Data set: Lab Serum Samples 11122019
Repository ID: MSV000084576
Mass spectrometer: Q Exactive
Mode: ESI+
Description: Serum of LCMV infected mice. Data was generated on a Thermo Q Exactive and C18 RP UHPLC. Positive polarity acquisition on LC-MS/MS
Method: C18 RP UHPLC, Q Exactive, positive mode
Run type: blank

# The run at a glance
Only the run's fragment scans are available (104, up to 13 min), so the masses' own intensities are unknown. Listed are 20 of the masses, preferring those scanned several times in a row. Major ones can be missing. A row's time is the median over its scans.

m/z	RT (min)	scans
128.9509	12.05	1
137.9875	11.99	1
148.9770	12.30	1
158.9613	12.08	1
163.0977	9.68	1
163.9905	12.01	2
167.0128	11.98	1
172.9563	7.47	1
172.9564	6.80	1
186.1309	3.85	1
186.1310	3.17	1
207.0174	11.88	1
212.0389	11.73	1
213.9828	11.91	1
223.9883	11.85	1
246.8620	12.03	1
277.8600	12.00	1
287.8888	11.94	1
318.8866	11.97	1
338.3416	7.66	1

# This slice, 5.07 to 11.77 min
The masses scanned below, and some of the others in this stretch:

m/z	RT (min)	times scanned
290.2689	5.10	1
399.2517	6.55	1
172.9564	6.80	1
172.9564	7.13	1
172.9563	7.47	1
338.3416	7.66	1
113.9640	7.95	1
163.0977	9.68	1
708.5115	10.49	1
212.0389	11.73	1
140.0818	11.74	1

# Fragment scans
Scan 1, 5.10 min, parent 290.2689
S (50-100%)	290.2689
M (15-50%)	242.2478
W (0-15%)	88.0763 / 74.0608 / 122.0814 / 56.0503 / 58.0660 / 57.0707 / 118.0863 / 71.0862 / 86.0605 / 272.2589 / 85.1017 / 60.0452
Ion formula C16H36NO3+; adduct and structure open. Likely class: Organonitrogen compounds.
Peak assignments: m/z 56.0503 C3H6N+; m/z 57.0707 C4H9+; m/z 58.0660 C3H8N+; m/z 71.0862 C5H11+; m/z 74.0608 C3H8NO+; m/z 86.0605 C4H8NO+; m/z 88.0763 C4H10NO+; m/z 118.0863 C5H12NO2+; m/z 122.0814 C4H12NO3+; m/z 242.2478 C15H32NO+; m/z 272.2589 C16H34NO2+; m/z 290.2689 C16H36NO3+ precursor

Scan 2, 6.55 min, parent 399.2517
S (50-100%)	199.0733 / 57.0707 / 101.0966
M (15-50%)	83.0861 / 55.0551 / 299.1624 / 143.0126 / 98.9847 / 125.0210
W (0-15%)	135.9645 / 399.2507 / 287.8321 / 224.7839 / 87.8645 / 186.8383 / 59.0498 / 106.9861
C18H39O7P, seen as [M+H]+; assigned to Tri(butoxyethyl)phosphate, CCCCOCCOP(=O)(OCCOCCCC)OCCOCCCC. Likely class: Organic phosphoric acids and derivatives.
Peak assignments: m/z 55.0551 C4H7+; m/z 57.0707 C4H9+ from *CCCC; m/z 59.0498 C3H7O+; m/z 83.0861 C6H11+; m/z 98.9847 H4O4P+; m/z 101.0966 C6H13O+ from *CCOCCCC; m/z 199.0733 C6H16O5P+; m/z 299.1624 C12H28O6P+ from *OP(=O)(OCCOCCCC)OCCOCCCC; m/z 399.2507 C18H40O7P+ precursor
Structure candidates for C18H39O7P [M+H]+, most likely first: Tri(butoxyethyl)phosphate, CCCCOCCOP(=O)(OCCOCCCC)OCCOCCCC (0.96); not listed (0.04)

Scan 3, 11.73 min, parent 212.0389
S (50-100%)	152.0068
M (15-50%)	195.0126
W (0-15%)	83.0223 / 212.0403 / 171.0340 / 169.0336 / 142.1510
Likely formula C4H7N5O4 ([M+Na]+, ion C4H7N5NaO4+).
Peak assignments: m/z 152.0068 C3H3N3NaO3+; m/z 195.0126 C4H4N4NaO4+; m/z 212.0403 C4H7N5NaO4+ precursor
Structure candidates for C4H7N5O4 [M+Na]+, most likely first: tetrauret, NC(=O)NC(=O)NC(=O)NC(N)=O (0.21); not listed (0.79)

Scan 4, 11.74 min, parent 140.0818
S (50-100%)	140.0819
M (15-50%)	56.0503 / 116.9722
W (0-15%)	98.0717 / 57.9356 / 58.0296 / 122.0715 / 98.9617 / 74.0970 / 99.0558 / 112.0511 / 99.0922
Likely formula C6H9N3O ([M+H]+, ion C6H10N3O+). Likely class: Organonitrogen compounds.
Peak assignments: m/z 56.0503 C3H6N+; m/z 58.0296 C2H4NO+; m/z 98.0717 C4H8N3+; m/z 122.0715 C6H8N3+; m/z 140.0819 C6H10N3O+ precursor
Structure candidates for C6H9N3O [M+H]+, most likely first: 4-Amino-5-hydroxymethyl-2-methylpyrimidine, Cc1ncc(CO)c(=N)[nH]1 (0.41); N-(1-methylpyrazol-4-yl)acetamide, CC(=O)Nc1cnn(C)c1 (0.05); not listed (0.54)

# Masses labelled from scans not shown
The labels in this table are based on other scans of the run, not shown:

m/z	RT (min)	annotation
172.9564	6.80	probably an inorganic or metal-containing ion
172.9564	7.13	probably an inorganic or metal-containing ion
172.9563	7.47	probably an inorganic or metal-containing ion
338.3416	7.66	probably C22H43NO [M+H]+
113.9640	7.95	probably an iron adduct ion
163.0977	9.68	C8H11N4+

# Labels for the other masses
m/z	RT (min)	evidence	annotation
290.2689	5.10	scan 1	C16H36NO3+
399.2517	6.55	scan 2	Tri(butoxyethyl)phosphate, C18H39O7P [M+H]+, usually a lab contaminant
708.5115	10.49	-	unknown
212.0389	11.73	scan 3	probably C4H7N5O4 [M+Na]+
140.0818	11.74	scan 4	probably C6H9N3O [M+H]+